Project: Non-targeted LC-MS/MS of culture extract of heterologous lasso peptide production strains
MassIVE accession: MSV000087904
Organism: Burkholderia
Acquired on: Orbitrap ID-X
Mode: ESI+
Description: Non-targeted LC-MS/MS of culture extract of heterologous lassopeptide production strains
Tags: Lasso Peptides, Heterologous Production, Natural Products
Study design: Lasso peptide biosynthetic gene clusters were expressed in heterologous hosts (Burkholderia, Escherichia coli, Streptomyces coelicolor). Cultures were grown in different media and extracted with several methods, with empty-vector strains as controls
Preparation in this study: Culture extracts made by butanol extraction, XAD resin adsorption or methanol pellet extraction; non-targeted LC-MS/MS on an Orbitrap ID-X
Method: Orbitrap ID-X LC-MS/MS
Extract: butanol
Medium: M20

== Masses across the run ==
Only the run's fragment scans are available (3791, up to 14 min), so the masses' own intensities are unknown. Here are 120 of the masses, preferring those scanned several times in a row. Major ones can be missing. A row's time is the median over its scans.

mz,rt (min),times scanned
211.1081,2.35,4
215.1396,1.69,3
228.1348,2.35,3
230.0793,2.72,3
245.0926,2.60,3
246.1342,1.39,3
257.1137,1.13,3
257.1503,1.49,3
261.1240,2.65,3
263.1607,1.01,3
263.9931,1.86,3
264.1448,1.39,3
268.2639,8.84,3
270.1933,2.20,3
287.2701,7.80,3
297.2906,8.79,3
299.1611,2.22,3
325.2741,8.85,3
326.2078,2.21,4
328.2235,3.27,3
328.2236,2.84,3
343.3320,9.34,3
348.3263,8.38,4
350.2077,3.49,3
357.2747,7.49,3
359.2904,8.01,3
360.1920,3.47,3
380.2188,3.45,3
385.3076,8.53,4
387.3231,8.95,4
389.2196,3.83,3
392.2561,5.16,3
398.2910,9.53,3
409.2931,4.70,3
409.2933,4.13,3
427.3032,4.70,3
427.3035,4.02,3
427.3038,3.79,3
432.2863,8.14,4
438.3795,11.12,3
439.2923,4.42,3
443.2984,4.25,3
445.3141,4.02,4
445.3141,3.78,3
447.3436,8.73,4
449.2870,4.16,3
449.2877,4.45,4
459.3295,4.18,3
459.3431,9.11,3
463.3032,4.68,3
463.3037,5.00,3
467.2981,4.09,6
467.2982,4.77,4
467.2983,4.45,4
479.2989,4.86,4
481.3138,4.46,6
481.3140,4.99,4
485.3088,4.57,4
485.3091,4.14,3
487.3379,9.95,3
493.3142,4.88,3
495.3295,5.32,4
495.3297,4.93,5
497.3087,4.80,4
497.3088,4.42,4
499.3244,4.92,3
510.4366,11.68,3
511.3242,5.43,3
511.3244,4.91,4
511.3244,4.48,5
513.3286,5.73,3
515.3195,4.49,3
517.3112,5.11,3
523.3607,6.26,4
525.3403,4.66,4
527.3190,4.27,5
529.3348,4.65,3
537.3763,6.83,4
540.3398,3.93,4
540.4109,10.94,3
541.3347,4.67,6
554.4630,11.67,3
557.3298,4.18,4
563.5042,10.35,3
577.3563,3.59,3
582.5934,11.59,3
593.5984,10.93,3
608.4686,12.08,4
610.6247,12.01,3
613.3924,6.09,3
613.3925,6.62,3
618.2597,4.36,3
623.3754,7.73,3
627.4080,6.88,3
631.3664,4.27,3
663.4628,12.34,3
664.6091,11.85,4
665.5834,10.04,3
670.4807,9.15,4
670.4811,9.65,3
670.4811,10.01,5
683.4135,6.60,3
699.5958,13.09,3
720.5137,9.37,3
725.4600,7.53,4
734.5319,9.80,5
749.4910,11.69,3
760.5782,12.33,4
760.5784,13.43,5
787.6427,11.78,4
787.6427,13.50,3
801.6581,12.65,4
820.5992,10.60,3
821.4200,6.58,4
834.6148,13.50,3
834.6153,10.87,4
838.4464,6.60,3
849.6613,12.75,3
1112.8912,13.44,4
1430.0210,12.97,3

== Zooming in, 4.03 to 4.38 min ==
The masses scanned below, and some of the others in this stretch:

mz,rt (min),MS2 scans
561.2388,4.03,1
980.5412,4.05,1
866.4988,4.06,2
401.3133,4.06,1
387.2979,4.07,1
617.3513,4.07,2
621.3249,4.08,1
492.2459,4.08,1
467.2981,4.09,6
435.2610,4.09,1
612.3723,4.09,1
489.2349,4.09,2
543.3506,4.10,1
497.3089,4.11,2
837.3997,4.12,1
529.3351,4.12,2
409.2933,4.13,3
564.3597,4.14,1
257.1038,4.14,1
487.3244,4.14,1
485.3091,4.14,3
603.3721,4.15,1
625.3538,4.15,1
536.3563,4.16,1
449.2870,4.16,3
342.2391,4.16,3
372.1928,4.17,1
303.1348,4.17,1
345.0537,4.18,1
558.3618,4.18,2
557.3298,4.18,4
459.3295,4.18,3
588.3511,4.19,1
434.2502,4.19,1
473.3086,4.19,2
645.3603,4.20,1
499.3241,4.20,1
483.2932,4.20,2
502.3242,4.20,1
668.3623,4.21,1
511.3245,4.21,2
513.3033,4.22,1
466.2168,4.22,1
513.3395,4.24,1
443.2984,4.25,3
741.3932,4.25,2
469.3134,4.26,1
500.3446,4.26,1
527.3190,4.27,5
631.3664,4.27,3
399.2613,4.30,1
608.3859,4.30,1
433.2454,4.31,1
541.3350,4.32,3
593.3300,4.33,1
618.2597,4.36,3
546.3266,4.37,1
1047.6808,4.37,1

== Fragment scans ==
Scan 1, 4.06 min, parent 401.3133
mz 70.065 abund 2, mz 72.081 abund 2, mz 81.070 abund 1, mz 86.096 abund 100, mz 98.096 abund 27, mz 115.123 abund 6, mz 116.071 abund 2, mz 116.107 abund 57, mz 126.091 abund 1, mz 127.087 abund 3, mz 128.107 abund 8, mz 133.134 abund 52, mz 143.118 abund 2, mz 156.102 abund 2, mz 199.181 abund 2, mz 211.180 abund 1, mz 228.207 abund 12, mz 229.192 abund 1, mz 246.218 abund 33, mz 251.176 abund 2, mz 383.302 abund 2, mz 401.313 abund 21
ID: C20H41N4O4+; most likely C20H40N4O4 as [M+H]+. No structure assigned. Class: Carboxylic acids and derivatives.
Peaks:
86.096 C5H12N+
98.096 C6H12N+
115.123 C6H15N2+
116.107 C6H14NO+
128.107 C7H14NO+
133.134 C6H17N2O+
228.207 C12H26N3O+ (loss of C8H15NO3)
246.218 C12H28N3O2+ (loss of C8H13NO2)
401.313 C20H41N4O4+ precursor

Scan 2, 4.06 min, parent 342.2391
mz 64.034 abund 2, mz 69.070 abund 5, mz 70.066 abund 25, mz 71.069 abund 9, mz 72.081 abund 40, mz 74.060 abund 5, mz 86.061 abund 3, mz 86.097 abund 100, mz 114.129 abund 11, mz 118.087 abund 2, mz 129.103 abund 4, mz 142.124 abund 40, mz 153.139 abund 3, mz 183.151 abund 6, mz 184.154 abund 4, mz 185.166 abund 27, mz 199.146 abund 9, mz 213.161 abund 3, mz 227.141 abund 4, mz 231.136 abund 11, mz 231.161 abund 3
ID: The ion is C17H32N3O4+.
Peaks:
69.070 C5H9+
70.066 C4H8N+
72.081 C4H10N+
74.060 C3H8NO+
86.097 C5H12N+
114.129 C7H16N+

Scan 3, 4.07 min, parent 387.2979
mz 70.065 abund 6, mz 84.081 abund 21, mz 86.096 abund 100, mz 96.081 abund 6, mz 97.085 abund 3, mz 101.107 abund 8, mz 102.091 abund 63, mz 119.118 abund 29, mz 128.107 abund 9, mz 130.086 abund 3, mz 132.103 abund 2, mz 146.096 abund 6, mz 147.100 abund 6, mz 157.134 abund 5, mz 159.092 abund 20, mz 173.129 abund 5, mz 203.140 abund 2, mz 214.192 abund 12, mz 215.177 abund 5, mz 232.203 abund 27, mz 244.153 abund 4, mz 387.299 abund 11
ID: Candidate ion formulas, none certain: C19H39N4O4+, score 0.25. Small ions: 159.092 C10H11N2+, 157.134 C8H17N2O+, 146.096 C10H12N+, 128.107 C7H14NO+, 119.118 C5H15N2O+, 102.091 C5H12NO+, 101.107 C5H13N2+, 96.081 C6H10N+, 86.096 C5H12N+, 84.081 C5H10N+, 70.065 C4H8N+. Often a marker: 159.092 (tryptophan immonium), 86.096 (leucine or isoleucine immonium), 84.081 (lysine or pipecolate immonium); isomers are possible.

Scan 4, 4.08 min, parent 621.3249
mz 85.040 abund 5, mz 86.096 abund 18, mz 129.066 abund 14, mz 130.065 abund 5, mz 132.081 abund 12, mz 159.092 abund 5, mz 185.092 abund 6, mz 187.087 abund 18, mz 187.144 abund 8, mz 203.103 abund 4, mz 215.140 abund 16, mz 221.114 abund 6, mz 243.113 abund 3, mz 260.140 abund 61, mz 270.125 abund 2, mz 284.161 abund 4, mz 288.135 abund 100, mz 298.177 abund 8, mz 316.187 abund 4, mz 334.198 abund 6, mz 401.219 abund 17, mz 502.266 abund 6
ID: C29H45N6O9+; most likely C29H44N6O9 as [M+H]+. No structure assigned.
Peaks:
85.040 C3H5N2O+
86.096 C5H12N+
129.066 C5H9N2O2+
130.065 C9H8N+
132.081 C9H10N+
159.092 C10H11N2+
185.092 C8H13N2O3+
187.087 C11H11N2O+
187.144 C9H19N2O2+
215.140 C10H19N2O3+
260.140 C14H18N3O2+
288.135 C15H18N3O3+
298.177 C14H24N3O4+
316.187 C14H26N3O5+
334.198 C14H28N3O6+
401.219 C21H29N4O4+
502.266 C25H36N5O6+ (loss of C4H9NO3)

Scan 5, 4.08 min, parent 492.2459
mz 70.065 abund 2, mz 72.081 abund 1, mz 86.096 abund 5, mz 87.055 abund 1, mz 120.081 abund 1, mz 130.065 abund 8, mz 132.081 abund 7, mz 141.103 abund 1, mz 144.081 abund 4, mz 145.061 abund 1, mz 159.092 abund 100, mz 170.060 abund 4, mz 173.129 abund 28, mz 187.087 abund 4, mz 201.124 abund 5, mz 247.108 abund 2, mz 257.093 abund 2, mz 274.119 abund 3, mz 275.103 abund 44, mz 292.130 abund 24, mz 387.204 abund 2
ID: C23H34N5O7+; most likely C23H33N5O7 as [M+H]+. No structure assigned. Class: Polypeptides.
Peaks:
86.096 C5H12N+
130.065 C9H8N+
132.081 C9H10N+
159.092 C10H11N2+
173.129 C8H17N2O2+
187.087 C11H11N2O+
201.124 C9H17N2O3+
275.103 C14H15N2O4+
292.130 C14H18N3O4+

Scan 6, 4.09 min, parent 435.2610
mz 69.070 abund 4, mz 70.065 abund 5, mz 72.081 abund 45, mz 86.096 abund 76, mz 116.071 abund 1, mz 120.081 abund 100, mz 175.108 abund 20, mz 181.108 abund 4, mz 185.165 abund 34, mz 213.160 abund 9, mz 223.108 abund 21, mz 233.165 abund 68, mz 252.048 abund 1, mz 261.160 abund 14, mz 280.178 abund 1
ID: C22H35N4O5+; most likely C22H34N4O5 as [M+H]+. No structure assigned. Class: Polypeptides.
Peaks:
69.070 C5H9+
70.065 C4H8N+
72.081 C4H10N+
86.096 C5H12N+
120.081 C8H10N+
175.108 C7H15N2O3+
185.165 C10H21N2O+
213.160 C11H21N2O2+
223.108 C11H15N2O3+
233.165 C14H21N2O+
261.160 C15H21N2O2+ (loss of C7H14N2O3)

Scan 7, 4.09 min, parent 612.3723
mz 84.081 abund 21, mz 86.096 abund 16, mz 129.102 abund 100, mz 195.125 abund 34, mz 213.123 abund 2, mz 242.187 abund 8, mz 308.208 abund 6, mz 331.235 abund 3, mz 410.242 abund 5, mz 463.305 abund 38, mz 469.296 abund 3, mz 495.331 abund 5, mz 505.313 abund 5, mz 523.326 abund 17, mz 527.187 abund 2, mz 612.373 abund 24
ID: Small ions: 129.102 C6H13N2O+, 86.096 C5H12N+, 84.081 C5H10N+. Often a marker: 86.096 (leucine or isoleucine immonium), 84.081 (lysine or pipecolate immonium); isomers are possible.

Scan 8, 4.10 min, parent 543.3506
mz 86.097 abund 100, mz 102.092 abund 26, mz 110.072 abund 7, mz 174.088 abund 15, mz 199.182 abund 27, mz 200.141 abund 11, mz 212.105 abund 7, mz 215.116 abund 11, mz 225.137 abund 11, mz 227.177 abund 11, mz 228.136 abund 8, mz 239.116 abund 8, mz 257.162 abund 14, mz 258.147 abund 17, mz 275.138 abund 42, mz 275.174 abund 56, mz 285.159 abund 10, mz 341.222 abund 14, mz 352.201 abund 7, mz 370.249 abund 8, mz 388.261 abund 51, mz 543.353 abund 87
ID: Small ions: 102.092 C5H12NO+, 86.097 C5H12N+. Often a marker: 86.097 (leucine or isoleucine immonium); isomers are possible.

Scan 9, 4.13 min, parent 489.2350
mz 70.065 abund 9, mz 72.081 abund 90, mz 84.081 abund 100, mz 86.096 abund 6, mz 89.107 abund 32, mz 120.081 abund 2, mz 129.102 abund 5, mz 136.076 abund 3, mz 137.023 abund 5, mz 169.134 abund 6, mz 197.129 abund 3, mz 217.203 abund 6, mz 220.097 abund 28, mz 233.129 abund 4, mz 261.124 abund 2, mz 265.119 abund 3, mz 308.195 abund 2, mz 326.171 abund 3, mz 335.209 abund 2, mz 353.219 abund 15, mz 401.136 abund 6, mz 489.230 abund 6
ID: [M+H]+ of C24H32N4O7, probably Cepaciachelin, NCCCCNC(=O)C(CCCCNC(=O)c1cccc(O)c1O)NC(=O)c1cccc(O)c1O. Class: Benzene and substituted derivatives.
Structure candidates for C24H32N4O7 [M+H]+, most likely first:
Cepaciachelin, NCCCCNC(=O)C(CCCCNC(=O)c1cccc(O)c1O)NC(=O)c1cccc(O)c1O, p=72%
none of these, p=28%
Peaks:
70.065 C4H8N+
72.081 C4H10N+ from *CCCCN
84.081 C5H10N+
86.096 C5H12N+
89.107 C4H13N2+ from *NCCCCN
129.102 C6H13N2O+
137.023 C7H5O3+ from *C(=O)c1cccc(O)c1O
169.134 C9H17N2O+
217.203 C10H25N4O+
220.097 C12H14NO3+
353.219 C17H29N4O4+ (loss of C7H4O3)
401.136 C20H21N2O7+ from *C(=O)C(CCCCNC(=O)c1cccc(O)c1O)NC(=O)c1cccc(O)c1O
489.230 C24H33N4O7+ precursor

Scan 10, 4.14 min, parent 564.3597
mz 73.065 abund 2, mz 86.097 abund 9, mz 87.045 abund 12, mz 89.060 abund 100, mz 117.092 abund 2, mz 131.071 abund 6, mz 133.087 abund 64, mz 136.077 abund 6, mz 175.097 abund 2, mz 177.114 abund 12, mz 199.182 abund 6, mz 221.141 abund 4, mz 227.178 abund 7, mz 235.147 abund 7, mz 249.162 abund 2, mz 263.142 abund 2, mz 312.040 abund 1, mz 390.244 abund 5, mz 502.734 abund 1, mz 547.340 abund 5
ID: Small ions: 89.060 C4H9O2+, 87.045 C4H7O2+, 86.097 C5H12N+. Often a marker: 89.060 (polyethylene glycol unit); isomers are possible.

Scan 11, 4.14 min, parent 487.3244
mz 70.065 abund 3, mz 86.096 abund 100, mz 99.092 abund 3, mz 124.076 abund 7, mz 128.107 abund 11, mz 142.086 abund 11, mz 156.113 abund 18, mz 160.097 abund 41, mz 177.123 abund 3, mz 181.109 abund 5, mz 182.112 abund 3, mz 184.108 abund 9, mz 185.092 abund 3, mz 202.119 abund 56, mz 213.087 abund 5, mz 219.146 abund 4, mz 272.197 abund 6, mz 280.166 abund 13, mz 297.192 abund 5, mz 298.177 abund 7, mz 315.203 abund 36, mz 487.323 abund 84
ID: C22H43N6O6+; most likely C22H42N6O6 as [M+H]+. No structure assigned.
Peaks:
86.096 C5H12N+
124.076 C7H10NO+
128.107 C7H14NO+
142.086 C7H12NO2+
156.113 C7H14N3O+
160.097 C7H14NO3+
181.109 C8H13N4O+
184.108 C8H14N3O2+
202.119 C8H16N3O3+
213.087 C9H13N2O4+
272.197 C13H26N3O3+
280.166 C14H22N3O3+
297.192 C14H25N4O3+ (loss of C8H18N2O3)
298.177 C14H24N3O4+ (loss of C8H19N3O2)
315.203 C14H27N4O4+ (loss of C8H16N2O2)
487.323 C22H43N6O6+ precursor

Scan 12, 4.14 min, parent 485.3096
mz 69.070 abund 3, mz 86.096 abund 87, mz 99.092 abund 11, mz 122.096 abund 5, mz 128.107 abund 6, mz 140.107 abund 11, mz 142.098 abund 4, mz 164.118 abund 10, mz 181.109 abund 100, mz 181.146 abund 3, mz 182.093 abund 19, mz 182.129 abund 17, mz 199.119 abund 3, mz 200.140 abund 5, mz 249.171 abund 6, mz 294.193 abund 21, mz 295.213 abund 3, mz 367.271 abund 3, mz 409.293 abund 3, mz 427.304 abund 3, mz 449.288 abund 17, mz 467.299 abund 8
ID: Best ion formula, uncertain: C22H41N6O6+.
Peaks:
86.096 C5H12N+
99.092 C5H11N2+
122.096 C8H12N+
128.107 C7H14NO+
140.107 C8H14NO+
164.118 C9H14N3+
181.109 C8H13N4O+
182.093 C8H12N3O2+
182.129 C9H16N3O+
200.140 C9H18N3O2+
249.171 C13H21N4O+
294.193 C14H24N5O2+ (loss of C8H17NO4)
449.288 C22H37N6O4+ (loss of 2 H2O)
467.299 C22H39N6O5+ (loss of H2O)

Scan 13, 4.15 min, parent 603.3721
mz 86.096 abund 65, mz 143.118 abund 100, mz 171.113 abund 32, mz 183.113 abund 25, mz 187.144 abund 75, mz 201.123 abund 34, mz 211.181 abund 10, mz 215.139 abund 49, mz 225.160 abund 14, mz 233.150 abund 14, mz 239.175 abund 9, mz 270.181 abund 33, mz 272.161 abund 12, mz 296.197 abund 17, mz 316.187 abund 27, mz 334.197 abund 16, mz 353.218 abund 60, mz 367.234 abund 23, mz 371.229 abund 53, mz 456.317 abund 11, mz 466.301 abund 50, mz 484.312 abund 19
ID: C27H51N6O9+; most likely C27H50N6O9 as [M+H]+. No structure assigned. Class: Carboxylic acids and derivatives.
Peaks:
86.096 C5H12N+
143.118 C7H15N2O+
171.113 C8H15N2O2+
183.113 C9H15N2O2+
187.144 C9H19N2O2+
201.123 C9H17N2O3+
211.181 C12H23N2O+
215.139 C10H19N2O3+
225.160 C12H21N2O2+
233.150 C10H21N2O4+
239.175 C13H23N2O2+
270.181 C13H24N3O3+
272.161 C12H22N3O4+
296.197 C15H26N3O3+
316.187 C14H26N3O5+
334.197 C14H28N3O6+
484.312 C23H42N5O6+ (loss of C4H9NO3)

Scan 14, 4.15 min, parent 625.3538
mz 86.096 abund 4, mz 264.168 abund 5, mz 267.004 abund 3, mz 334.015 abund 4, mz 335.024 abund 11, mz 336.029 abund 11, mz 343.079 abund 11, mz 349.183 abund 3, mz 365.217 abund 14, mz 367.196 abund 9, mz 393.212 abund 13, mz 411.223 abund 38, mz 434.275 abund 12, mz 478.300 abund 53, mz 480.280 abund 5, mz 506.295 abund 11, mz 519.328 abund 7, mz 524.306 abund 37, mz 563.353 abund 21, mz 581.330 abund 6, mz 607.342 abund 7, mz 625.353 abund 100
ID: Elutes with scan 13, and the two masses fit one molecule, C27H50N6O9, as [M+H]+ there and [M+Na]+ here. That would make the ion C27H50N6NaO9+.
Peaks:
86.096 C5H12N+
264.168 C12H23N3NaO2+
563.353 C26H48N6NaO6+ (loss of CH2O3)
607.342 C27H48N6NaO8+ (loss of H2O)
625.353 C27H50N6NaO9+ precursor

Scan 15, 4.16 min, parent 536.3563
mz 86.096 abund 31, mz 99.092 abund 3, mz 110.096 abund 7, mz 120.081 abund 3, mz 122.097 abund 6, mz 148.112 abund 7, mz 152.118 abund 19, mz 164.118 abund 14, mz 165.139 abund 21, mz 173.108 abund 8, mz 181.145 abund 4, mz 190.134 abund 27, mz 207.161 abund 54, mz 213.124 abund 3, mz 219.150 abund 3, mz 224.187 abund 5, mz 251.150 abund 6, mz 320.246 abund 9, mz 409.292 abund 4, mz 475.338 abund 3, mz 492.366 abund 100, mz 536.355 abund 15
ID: Mass differences fit CO2 to 492.366. Small ions: 173.108 C11H13N2+, 165.139 C10H17N2+, 164.118 C9H14N3+, 152.118 C8H14N3+, 148.112 C10H14N+, 122.097 C8H12N+, 110.096 C7H12N+, 86.096 C5H12N+. Often a marker: 86.096 (leucine or isoleucine immonium); isomers are possible.

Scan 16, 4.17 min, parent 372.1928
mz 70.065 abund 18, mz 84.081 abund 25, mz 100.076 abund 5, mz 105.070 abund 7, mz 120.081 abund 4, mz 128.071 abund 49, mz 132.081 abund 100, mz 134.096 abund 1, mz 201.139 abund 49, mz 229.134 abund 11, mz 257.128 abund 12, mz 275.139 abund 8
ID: C20H26N3O4+; most likely C20H25N3O4 as [M+H]+. No structure assigned. Class: Carboxylic acids and derivatives.
Peaks:
70.065 C4H8N+
84.081 C5H10N+
100.076 C5H10NO+
105.070 C8H9+
128.071 C6H10NO2+
132.081 C9H10N+
201.139 C13H17N2+ (loss of C7H9NO4)
229.134 C14H17N2O+ (loss of C6H9NO3)
257.128 C15H17N2O2+ (loss of C5H9NO2)
275.139 C15H19N2O3+ (loss of C5H7NO)

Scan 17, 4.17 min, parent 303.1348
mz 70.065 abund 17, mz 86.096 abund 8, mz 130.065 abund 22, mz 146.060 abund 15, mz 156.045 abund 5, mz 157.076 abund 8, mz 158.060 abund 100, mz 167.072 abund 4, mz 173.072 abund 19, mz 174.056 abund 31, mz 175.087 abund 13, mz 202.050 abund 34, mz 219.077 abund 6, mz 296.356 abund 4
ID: C16H19N2O4+; most likely C16H18N2O4 as [M+H]+. No structure assigned.
Peaks:
70.065 C4H8N+
86.096 C5H12N+
130.065 C9H8N+ (loss of C7H11NO4)
146.060 C9H8NO+ (loss of C7H11NO3)
156.045 C10H6NO+ (loss of C6H13NO3)
157.076 C10H9N2+ (loss of C6H10O4)
158.060 C10H8NO+ (loss of C6H11NO3)
173.072 C10H9N2O+ (loss of C6H10O3)
174.056 C10H8NO2+ (loss of C6H11NO2)
175.087 C10H11N2O+ (loss of C6H8O3)
202.050 C11H8NO3+ (loss of C5H11NO)
219.077 C11H11N2O3+ (loss of C5H8O)

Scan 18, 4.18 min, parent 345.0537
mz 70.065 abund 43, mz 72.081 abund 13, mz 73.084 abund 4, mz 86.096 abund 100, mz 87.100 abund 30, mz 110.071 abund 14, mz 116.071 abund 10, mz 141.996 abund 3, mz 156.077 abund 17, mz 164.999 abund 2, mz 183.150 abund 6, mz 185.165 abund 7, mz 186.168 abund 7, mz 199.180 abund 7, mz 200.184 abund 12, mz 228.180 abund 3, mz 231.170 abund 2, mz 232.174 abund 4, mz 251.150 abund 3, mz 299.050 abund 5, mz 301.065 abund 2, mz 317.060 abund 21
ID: Candidate ion formulas, none certain: C16H13N2O5S+, score 0.20. Small ions: 116.071 C5H10NO2+, 110.071 C5H8N3+, 86.096 C5H12N+, 72.081 C4H10N+, 70.065 C4H8N+. Often a marker: 86.096 (leucine or isoleucine immonium), 70.065 (proline immonium); isomers are possible.

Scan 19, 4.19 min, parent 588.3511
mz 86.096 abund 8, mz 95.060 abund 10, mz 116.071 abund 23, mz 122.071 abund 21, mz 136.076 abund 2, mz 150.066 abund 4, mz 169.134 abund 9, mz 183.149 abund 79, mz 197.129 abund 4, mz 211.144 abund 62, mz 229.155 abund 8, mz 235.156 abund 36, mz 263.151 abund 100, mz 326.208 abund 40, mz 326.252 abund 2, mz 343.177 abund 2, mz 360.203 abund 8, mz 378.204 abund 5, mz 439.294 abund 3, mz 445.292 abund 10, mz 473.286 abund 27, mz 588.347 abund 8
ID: Best ion formula, uncertain: C29H46N7O6+.
Peaks:
86.096 C5H12N+
95.060 C5H7N2+
116.071 C5H10NO2+
122.071 C6H8N3+
150.066 C7H8N3O+
169.134 C9H17N2O+
183.149 C10H19N2O+
197.129 C10H17N2O2+
211.144 C11H19N2O2+
229.155 C11H21N2O3+
235.156 C12H19N4O+
263.151 C13H19N4O2+
360.203 C18H26N5O3+
445.292 C23H37N6O3+ (loss of C6H9NO3)
473.286 C24H37N6O4+ (loss of C5H9NO2)
588.347 C29H46N7O6+ precursor

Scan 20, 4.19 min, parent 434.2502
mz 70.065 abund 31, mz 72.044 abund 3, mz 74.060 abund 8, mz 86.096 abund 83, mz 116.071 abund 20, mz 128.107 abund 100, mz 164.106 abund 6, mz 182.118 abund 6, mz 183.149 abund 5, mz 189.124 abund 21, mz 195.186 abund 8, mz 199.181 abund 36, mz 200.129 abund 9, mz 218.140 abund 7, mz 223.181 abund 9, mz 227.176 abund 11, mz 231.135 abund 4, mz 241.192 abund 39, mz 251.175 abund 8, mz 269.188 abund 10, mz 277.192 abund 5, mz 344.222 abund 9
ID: Candidate ion formulas, none certain: C19H36N3O8+, score 0.23. Small ions: 128.107 C7H14NO+, 116.071 C5H10NO2+, 86.096 C5H12N+, 74.060 C3H8NO+, 70.065 C4H8N+. Often a marker: 86.096 (leucine or isoleucine immonium), 70.065 (proline immonium); isomers are possible.

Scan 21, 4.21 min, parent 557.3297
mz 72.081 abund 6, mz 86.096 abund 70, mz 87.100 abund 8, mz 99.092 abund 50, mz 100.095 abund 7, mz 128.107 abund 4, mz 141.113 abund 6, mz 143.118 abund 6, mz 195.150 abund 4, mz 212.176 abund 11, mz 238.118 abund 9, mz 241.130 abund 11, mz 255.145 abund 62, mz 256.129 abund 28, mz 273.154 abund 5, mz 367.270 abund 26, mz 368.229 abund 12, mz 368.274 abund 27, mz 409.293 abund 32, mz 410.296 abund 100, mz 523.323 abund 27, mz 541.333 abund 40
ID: C25H45N6O8+; most likely C25H44N6O8 as [M+H]+. No structure assigned. A better scan would help confirm this.
Peaks:
72.081 C4H10N+
86.096 C5H12N+
99.092 C5H11N2+
128.107 C7H14NO+
141.113 C6H13N4+
143.118 C7H15N2O+
195.150 C11H19N2O+
212.176 C11H22N3O+
238.118 C11H16N3O3+
241.130 C10H17N4O3+
255.145 C11H19N4O3+
256.129 C11H18N3O4+
410.296 C17H40N5O6+ (loss of C8H5NO2)

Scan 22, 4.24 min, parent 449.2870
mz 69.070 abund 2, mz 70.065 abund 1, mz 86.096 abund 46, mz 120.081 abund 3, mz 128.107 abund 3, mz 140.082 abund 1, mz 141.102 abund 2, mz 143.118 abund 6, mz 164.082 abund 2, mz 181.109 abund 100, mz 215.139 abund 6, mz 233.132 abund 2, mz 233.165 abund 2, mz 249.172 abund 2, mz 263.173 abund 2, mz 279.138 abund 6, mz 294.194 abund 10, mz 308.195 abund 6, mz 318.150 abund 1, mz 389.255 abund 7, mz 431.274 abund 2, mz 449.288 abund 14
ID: Best ion formula, uncertain: C20H38N6NaO4+. This ion alone may not settle the call.
Peaks:
86.096 C5H12N+
143.118 C7H15N2O+
181.109 C8H13N4O+
215.139 C10H19N2O3+
308.195 C14H27N3NaO3+ (loss of C6H11N3O)
449.288 C20H38N6NaO4+ precursor

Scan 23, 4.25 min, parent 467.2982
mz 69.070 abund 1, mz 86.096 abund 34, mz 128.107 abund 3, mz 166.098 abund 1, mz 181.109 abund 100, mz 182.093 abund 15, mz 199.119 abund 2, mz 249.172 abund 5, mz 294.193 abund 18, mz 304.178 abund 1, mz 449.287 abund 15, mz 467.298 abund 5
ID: Best ion formula, uncertain: C22H39N6O5+.
Peaks:
86.096 C5H12N+
181.109 C8H13N4O+
182.093 C8H12N3O2+
249.172 C13H21N4O+
294.193 C14H24N5O2+ (loss of C8H15NO3)
449.287 C22H37N6O4+ (loss of H2O)
467.298 C22H39N6O5+ precursor

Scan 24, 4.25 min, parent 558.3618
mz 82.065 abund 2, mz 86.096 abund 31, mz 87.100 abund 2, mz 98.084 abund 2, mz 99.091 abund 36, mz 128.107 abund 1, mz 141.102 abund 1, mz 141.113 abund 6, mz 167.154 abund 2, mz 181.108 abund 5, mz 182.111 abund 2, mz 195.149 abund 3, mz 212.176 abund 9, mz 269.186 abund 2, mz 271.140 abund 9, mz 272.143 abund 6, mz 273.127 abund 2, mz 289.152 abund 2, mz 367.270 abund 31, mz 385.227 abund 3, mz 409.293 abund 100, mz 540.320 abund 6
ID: Small ions: 141.113 C6H13N4+, 99.091 C5H11N2+, 86.096 C5H12N+. Often a marker: 86.096 (leucine or isoleucine immonium); isomers are possible.

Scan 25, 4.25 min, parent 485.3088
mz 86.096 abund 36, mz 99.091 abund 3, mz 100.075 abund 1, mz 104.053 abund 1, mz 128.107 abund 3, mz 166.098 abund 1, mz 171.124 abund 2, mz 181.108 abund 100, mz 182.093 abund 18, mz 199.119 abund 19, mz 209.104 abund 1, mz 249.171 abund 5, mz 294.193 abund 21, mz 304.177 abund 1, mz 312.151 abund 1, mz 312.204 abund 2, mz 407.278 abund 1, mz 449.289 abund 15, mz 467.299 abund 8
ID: Best ion formula, uncertain: C22H41N6O6+.
Peaks:
86.096 C5H12N+
181.108 C8H13N4O+
182.093 C8H12N3O2+
199.119 C8H15N4O2+
249.171 C13H21N4O+
294.193 C14H24N5O2+ (loss of C8H17NO4)
449.289 C22H37N6O4+ (loss of 2 H2O)
467.299 C22H39N6O5+ (loss of H2O)

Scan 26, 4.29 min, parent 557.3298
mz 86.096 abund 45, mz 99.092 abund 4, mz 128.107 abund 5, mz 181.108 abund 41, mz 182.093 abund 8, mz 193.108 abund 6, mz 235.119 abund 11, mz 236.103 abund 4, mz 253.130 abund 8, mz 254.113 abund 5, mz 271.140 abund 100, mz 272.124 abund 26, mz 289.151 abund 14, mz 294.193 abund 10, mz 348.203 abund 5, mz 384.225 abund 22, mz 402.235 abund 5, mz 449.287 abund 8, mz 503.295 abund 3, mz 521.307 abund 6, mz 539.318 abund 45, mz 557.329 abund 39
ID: C25H45N6O8+; most likely C25H44N6O8 as [M+H]+. No structure assigned. A better scan would help confirm this.
Peaks:
86.096 C5H12N+
128.107 C7H14NO+
181.108 C8H13N4O+
182.093 C8H12N3O2+
193.108 C9H13N4O+
235.119 C11H15N4O2+
253.130 C11H17N4O3+
254.113 C11H16N3O4+
271.140 C11H19N4O4+
272.124 C11H18N3O5+
289.151 C11H21N4O5+
294.193 C14H24N5O2+
384.225 C17H30N5O5+ (loss of C8H15NO3)
402.235 C17H32N5O6+ (loss of C8H13NO2)
521.307 C25H41N6O6+ (loss of 2 H2O)
539.318 C25H43N6O7+ (loss of H2O)
557.329 C25H45N6O8+ precursor

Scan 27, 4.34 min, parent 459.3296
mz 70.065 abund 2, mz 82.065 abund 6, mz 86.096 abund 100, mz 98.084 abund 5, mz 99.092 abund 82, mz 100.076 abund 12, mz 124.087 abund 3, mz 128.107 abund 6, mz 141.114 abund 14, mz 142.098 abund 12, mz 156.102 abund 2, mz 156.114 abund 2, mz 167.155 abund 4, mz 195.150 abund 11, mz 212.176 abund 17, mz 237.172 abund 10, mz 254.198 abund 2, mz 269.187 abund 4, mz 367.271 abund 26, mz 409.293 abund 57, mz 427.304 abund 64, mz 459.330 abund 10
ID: Candidate ion formulas, none certain: C21H43N6O5+, score 0.14. Mass differences fit CH4O to 427.304. Small ions: 142.098 C6H12N3O+, 141.114 C6H13N4+, 128.107 C7H14NO+, 100.076 C5H10NO+, 99.092 C5H11N2+, 86.096 C5H12N+, 82.065 C5H8N+. Often a marker: 86.096 (leucine or isoleucine immonium); isomers are possible.

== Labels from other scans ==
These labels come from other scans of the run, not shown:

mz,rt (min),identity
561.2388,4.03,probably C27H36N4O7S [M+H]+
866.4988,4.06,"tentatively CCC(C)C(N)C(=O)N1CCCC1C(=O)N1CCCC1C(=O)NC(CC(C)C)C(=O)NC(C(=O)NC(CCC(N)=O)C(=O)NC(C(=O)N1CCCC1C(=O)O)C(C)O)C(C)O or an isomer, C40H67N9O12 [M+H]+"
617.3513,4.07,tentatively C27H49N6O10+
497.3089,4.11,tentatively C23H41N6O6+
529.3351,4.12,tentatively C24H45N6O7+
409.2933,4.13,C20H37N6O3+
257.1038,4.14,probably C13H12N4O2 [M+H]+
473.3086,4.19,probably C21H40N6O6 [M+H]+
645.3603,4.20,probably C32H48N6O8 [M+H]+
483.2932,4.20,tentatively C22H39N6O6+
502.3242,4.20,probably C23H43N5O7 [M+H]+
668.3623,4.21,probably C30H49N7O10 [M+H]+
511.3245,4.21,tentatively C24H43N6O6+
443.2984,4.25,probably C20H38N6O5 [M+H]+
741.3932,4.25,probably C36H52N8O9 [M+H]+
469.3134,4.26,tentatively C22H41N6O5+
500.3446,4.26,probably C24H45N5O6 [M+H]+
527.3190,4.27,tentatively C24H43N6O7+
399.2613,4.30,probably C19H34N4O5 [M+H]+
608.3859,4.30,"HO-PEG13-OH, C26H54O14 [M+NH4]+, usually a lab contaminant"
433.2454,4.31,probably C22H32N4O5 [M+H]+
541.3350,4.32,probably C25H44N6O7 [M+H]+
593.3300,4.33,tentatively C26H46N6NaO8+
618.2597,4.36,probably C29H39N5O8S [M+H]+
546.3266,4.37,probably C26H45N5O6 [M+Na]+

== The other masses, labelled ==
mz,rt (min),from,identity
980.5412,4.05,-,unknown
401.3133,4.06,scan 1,probably C20H40N4O4 [M+H]+
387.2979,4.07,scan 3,unknown
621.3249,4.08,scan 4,probably C29H44N6O9 [M+H]+
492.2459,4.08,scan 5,probably C23H33N5O7 [M+H]+
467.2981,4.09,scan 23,tentatively C22H39N6O5+
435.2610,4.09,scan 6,probably C22H34N4O5 [M+H]+
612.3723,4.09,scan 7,unknown
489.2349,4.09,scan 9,"likely Cepaciachelin, C24H32N4O7 [M+H]+"
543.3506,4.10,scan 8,unknown
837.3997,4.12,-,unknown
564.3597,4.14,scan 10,unknown
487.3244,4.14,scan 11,probably C22H42N6O6 [M+H]+
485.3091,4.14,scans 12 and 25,tentatively C22H41N6O6+
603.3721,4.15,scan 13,probably C27H50N6O9 [M+H]+
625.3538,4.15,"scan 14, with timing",probably [M+Na]+ of the molecule that gives 603.3721 (C27H50N6O9)
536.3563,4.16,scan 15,unknown
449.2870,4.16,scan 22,tentatively C20H38N6NaO4+
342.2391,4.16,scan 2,C17H32N3O4+
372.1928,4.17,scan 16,probably C20H25N3O4 [M+H]+
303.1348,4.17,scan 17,probably C16H18N2O4 [M+H]+
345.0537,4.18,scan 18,unknown
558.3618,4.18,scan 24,unknown
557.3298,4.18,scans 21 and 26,probably C25H44N6O8 [M+H]+
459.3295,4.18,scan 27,unknown
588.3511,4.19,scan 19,tentatively C29H46N7O6+
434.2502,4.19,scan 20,unknown
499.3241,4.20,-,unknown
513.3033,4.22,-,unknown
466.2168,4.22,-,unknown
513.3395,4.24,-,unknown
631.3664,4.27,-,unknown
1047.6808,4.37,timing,probably [2M+H]+ of the molecule that gives 546.3266 (C26H45N5O6)

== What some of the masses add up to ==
- At 4.15 min, 2 masses probably come from one molecule, C27H50N6O9: 603.3721 [M+H]+ and 625.3538 [M+Na]+.
- At 4.37 min, 2 masses probably come from one molecule, C26H45N5O6: 546.3266 [M+Na]+ and 1047.6808 [2M+H]+.